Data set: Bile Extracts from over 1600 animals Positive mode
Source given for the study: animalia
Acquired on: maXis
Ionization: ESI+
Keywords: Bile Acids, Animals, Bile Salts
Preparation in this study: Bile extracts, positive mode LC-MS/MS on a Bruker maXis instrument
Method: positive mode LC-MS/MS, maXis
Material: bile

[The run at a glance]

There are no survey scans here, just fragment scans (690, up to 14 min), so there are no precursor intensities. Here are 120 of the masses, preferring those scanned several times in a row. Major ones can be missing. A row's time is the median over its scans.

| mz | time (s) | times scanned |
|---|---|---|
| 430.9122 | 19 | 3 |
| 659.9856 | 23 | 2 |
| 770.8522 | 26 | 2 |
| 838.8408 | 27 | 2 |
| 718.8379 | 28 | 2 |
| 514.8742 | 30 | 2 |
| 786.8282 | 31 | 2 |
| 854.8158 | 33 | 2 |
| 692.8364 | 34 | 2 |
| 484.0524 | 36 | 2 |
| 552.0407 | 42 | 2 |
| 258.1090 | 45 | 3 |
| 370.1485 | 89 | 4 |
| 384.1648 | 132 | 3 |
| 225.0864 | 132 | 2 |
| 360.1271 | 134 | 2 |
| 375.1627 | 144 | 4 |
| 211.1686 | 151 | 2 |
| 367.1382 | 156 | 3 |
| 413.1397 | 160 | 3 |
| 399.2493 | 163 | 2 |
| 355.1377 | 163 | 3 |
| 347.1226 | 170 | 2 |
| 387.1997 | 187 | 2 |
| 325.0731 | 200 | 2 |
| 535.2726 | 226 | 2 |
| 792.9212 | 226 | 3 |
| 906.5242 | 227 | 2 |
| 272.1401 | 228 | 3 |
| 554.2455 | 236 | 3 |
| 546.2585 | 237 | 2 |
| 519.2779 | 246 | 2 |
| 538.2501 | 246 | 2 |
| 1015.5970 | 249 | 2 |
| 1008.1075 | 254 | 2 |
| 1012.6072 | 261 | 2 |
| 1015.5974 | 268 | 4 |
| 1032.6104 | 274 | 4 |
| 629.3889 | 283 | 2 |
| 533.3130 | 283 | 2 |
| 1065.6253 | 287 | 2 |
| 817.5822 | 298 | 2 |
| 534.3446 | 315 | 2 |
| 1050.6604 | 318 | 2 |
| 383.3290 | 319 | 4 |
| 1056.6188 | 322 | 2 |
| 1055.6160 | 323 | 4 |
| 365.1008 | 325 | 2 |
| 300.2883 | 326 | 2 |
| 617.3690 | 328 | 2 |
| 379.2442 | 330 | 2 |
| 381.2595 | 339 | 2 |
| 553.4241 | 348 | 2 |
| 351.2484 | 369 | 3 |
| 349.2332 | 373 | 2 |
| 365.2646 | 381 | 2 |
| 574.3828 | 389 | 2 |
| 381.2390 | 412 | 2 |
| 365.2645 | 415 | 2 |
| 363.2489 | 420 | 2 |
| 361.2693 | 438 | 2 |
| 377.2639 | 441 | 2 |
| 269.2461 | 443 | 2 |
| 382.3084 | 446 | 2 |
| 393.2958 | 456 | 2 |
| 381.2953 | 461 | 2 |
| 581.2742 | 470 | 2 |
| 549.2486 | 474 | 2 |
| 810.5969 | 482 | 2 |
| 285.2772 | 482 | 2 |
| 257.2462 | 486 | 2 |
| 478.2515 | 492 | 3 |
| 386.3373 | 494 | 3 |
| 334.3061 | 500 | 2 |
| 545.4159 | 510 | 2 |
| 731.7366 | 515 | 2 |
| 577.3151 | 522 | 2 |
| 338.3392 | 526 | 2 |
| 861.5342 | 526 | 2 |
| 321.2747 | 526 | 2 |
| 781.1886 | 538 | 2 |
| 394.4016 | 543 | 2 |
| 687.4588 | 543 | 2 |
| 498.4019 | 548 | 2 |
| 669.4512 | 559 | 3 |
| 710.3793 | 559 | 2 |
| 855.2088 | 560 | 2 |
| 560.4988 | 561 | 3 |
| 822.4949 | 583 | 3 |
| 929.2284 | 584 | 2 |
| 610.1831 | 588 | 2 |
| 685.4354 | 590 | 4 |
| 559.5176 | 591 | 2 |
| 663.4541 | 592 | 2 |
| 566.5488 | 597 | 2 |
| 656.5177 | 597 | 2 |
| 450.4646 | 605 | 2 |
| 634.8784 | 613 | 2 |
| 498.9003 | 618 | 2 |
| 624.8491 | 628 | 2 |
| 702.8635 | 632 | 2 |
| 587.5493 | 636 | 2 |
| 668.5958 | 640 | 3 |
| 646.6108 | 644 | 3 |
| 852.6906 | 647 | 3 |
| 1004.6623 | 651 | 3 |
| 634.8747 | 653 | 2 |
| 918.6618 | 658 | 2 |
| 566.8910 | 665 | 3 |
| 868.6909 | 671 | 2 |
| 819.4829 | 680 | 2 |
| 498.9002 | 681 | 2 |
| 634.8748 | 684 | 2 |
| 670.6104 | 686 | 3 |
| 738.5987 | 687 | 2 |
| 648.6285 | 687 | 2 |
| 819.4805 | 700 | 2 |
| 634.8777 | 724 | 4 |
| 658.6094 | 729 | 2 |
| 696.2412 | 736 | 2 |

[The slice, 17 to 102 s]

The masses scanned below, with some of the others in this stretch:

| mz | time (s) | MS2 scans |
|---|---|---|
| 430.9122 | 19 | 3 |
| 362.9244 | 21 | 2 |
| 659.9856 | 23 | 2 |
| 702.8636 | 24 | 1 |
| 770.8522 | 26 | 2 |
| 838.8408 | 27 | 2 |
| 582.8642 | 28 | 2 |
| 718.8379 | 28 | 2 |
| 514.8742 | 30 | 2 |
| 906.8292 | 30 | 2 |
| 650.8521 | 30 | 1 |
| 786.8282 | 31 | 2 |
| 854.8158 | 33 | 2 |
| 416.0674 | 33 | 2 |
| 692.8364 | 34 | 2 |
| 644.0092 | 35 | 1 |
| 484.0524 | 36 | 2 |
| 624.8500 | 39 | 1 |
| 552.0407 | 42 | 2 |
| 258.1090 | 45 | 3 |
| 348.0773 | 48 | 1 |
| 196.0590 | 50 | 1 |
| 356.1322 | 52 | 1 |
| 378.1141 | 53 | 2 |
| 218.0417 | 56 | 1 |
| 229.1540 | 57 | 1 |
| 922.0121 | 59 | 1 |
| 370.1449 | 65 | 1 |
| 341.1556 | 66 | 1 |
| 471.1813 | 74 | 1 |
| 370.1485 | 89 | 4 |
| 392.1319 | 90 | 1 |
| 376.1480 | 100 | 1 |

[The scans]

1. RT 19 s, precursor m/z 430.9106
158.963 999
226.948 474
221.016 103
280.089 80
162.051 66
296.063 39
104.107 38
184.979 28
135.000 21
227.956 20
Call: Likely salt cluster ion.

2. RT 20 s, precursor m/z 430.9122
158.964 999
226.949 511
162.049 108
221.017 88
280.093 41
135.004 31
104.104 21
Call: Likely salt cluster ion.

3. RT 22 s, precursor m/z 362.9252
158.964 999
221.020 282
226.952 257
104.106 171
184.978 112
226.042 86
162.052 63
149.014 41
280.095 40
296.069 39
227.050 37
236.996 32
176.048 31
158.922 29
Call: Likely salt cluster ion. A better scan would help confirm this.

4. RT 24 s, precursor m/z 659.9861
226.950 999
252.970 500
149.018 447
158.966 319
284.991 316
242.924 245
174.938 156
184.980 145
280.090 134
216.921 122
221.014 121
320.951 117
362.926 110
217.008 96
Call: Likely inorganic or metal-containing ion. A better scan would help confirm this.

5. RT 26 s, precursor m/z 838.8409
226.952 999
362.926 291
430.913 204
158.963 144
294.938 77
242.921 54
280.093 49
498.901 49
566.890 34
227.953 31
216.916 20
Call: Likely salt cluster ion.

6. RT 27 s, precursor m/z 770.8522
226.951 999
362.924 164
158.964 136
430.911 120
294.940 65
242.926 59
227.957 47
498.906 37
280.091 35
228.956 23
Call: Likely salt cluster ion. A better scan would help confirm this.

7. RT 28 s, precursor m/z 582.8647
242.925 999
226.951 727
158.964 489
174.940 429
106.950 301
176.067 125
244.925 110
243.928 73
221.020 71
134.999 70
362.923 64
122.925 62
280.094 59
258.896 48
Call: Likely inorganic or metal-containing ion.

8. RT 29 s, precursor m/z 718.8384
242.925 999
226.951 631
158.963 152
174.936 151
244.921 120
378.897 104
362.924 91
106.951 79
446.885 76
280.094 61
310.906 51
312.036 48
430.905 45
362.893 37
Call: Reads as salt cluster ion (C10H10O20Na10K+).

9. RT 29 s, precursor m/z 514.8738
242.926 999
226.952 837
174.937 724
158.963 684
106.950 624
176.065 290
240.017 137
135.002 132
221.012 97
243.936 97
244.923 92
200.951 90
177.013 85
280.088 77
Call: Likely inorganic or metal-containing ion.

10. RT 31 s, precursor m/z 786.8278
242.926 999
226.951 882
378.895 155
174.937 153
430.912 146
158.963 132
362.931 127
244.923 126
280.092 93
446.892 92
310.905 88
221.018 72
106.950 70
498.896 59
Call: Reads as salt cluster ion (C11H7O18F6Na9K+).

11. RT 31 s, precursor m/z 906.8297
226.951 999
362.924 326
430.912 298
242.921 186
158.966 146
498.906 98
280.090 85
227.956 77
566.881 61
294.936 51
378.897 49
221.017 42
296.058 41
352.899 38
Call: Likely salt cluster ion. A better scan would help confirm this.

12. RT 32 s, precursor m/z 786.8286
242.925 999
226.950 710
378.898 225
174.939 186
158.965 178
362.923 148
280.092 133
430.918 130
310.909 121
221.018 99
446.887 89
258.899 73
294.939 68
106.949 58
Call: Reads as salt cluster ion (C11H7O18F6Na9K+).

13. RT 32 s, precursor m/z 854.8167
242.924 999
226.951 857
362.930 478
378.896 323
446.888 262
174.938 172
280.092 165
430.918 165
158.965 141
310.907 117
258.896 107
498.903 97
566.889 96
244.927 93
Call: Reads as salt cluster ion (C12H8O20F6Na10K+).

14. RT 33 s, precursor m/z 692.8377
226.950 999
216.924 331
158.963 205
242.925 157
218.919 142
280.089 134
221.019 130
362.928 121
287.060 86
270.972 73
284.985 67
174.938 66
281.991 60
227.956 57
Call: Likely inorganic or metal-containing ion.

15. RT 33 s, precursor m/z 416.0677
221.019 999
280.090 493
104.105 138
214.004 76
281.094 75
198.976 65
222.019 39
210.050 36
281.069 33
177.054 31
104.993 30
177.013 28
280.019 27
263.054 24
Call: Not annotated.

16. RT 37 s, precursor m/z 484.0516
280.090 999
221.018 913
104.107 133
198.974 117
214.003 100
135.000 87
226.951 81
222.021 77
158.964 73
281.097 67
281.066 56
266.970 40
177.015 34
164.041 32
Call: Assigned product ions: 226.951 C8H4ClN2S2+, 198.974 C7H4ClN2OS+. Best ion formula, uncertain: C23H19ClN3O3S2+.

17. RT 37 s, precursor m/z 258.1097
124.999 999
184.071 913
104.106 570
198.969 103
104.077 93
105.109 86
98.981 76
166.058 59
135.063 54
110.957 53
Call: Tentative: Glycero-3-phosphocholine (C8H20NO6P, [M+H]+), C[N+](C)(C)CCOP(=O)([O-])OCC(O)CO, or a close isomer. Belongs to Glycerophospholipids.

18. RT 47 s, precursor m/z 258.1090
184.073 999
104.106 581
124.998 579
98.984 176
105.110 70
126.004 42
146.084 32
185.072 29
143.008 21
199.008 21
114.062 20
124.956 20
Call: Ion formula C8H21NO6P+; adduct and structure open. Likely class: Glycerophospholipids.

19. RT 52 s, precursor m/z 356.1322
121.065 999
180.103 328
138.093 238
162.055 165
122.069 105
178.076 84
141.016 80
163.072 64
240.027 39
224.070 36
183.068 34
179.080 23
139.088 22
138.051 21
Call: C16H22NO8+; most likely C16H21NO8 as [M+H]+. No structure assigned. Likely class: Organooxygen compounds.
Ranked candidates for C16H21NO8 [M+H]+:
- CC(=O)NCCc1ccc(OC2OC(C(=O)O)C(O)C(O)C2O)cc1 (in silico) 0.21
- other 0.79

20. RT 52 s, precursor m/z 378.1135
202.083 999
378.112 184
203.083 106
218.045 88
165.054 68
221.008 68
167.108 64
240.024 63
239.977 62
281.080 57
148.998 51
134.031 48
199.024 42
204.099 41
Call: Elutes with scan 19, and the two masses fit one molecule, C16H21NO8, as [M+H]+ there and [M+Na]+ here. The ion is then C16H21NNaO8+.

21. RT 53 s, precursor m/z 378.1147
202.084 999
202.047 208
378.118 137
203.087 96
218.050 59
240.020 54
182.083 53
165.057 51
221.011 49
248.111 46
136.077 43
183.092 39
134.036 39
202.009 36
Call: Elutes with scan 19, and together they fit one molecule, C16H21NO8, as [M+H]+ there and [M+Na]+ here. That would make the ion C16H21NNaO8+.

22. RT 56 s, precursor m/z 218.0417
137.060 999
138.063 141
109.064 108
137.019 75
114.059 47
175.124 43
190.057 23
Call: C9H9NNaO4+; most likely C9H9NO4 as [M+Na]+. No structure assigned. Another ion of the same compound would help confirm this.

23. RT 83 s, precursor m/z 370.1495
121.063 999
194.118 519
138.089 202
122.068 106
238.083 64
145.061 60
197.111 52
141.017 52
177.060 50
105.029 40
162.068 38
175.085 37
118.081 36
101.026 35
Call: C17H24NO8+; most likely C17H23NO8 as [M+H]+. No structure assigned. Likely class: Organooxygen compounds.
Ranked candidates for C17H23NO8 [M+H]+:
- CCC(=O)NCCc1ccc(OC2OC(C(=O)O)C(O)C(O)C2O)cc1 (in silico) 0.22
- other 0.78

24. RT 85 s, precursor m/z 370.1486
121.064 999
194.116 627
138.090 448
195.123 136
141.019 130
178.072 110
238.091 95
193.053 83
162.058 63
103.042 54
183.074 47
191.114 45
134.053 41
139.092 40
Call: C17H24NO8+; most likely C17H23NO8 as [M+H]+. No structure assigned. Likely class: Organooxygen compounds.
Ranked candidates for C17H23NO8 [M+H]+:
- CCC(=O)NCCc1ccc(OC2OC(C(=O)O)C(O)C(O)C2O)cc1 (in silico) 0.22
- other 0.78

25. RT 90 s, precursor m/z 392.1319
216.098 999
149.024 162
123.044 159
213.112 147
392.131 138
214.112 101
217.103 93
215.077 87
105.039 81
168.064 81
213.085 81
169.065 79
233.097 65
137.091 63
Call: Comes out with scan 23, and together they fit one molecule, C17H23NO8, as [M+H]+ there and [M+Na]+ here. The ion is then C17H23NNaO8+.

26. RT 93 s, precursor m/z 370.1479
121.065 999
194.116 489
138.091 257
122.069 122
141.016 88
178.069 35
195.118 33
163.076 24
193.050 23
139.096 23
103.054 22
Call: C17H24NO8+; most likely C17H23NO8 as [M+H]+. No structure assigned. Likely class: Organooxygen compounds.
Ranked candidates for C17H23NO8 [M+H]+:
- CCC(=O)NCCc1ccc(OC2OC(C(=O)O)C(O)C(O)C2O)cc1 (in silico) 0.22
- other 0.78

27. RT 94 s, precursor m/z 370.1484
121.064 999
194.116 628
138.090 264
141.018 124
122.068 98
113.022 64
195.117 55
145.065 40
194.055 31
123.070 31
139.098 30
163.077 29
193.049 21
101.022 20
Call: C17H24NO8+; most likely C17H23NO8 as [M+H]+. No structure assigned. Likely class: Organooxygen compounds.
Ranked candidates for C17H23NO8 [M+H]+:
- CCC(=O)NCCc1ccc(OC2OC(C(=O)O)C(O)C(O)C2O)cc1 (in silico) 0.22
- other 0.78

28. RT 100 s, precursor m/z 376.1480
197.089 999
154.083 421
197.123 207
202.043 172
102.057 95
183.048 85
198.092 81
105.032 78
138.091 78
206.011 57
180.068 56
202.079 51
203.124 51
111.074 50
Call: Fragment formulas: 154.083 C3H12N3O4+, 105.032 C7H5O+. Best ion formula, uncertain: C18H22N3O6+.

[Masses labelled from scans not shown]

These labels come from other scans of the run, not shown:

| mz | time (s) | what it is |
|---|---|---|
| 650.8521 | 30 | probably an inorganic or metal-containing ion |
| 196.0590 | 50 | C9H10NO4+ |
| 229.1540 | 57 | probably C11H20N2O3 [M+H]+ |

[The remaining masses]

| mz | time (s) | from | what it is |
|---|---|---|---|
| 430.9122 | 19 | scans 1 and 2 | probably a salt cluster ion |
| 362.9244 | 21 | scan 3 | probably a salt cluster ion |
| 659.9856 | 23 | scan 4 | probably an inorganic or metal-containing ion |
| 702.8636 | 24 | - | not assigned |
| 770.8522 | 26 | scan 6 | probably a salt cluster ion |
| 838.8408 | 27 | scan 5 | probably a salt cluster ion |
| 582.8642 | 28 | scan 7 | probably an inorganic or metal-containing ion |
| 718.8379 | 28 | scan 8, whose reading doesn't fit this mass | not assigned |
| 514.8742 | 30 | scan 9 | probably an inorganic or metal-containing ion |
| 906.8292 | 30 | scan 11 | probably a salt cluster ion |
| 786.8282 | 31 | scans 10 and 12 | probably a salt cluster ion |
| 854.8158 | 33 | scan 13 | probably a salt cluster ion |
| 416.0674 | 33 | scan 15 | not assigned |
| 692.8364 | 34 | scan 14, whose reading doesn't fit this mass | not assigned |
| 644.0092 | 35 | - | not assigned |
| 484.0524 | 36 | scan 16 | tentatively C23H19ClN3O3S2+ |
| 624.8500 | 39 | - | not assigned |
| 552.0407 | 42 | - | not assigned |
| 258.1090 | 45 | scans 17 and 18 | tentatively Glycero-3-phosphocholine or an isomer, C8H20NO6P [M+H]+ |
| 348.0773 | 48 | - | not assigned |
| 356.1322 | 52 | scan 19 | probably C16H21NO8 [M+H]+ |
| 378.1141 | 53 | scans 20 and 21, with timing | probably [M+Na]+ of the molecule that gives 356.1322 (C16H21NO8) |
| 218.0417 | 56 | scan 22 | probably C9H9NO4 [M+Na]+ |
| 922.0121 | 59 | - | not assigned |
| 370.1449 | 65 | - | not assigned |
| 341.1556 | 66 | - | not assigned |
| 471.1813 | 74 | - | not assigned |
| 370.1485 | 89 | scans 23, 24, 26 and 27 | probably C17H23NO8 [M+H]+ |
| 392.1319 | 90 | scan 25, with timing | probably [M+Na]+ of the molecule that gives 370.1485 (C17H23NO8) |
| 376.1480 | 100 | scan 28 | tentatively C18H22N3O6+ |

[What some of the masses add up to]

- At 52 s, 2 masses probably come from one molecule, C16H21NO8: 356.1322 [M+H]+ and 378.1141 [M+Na]+.
- At 89 s, 2 masses probably come from one molecule, C17H23NO8: 370.1485 [M+H]+ and 392.1319 [M+Na]+.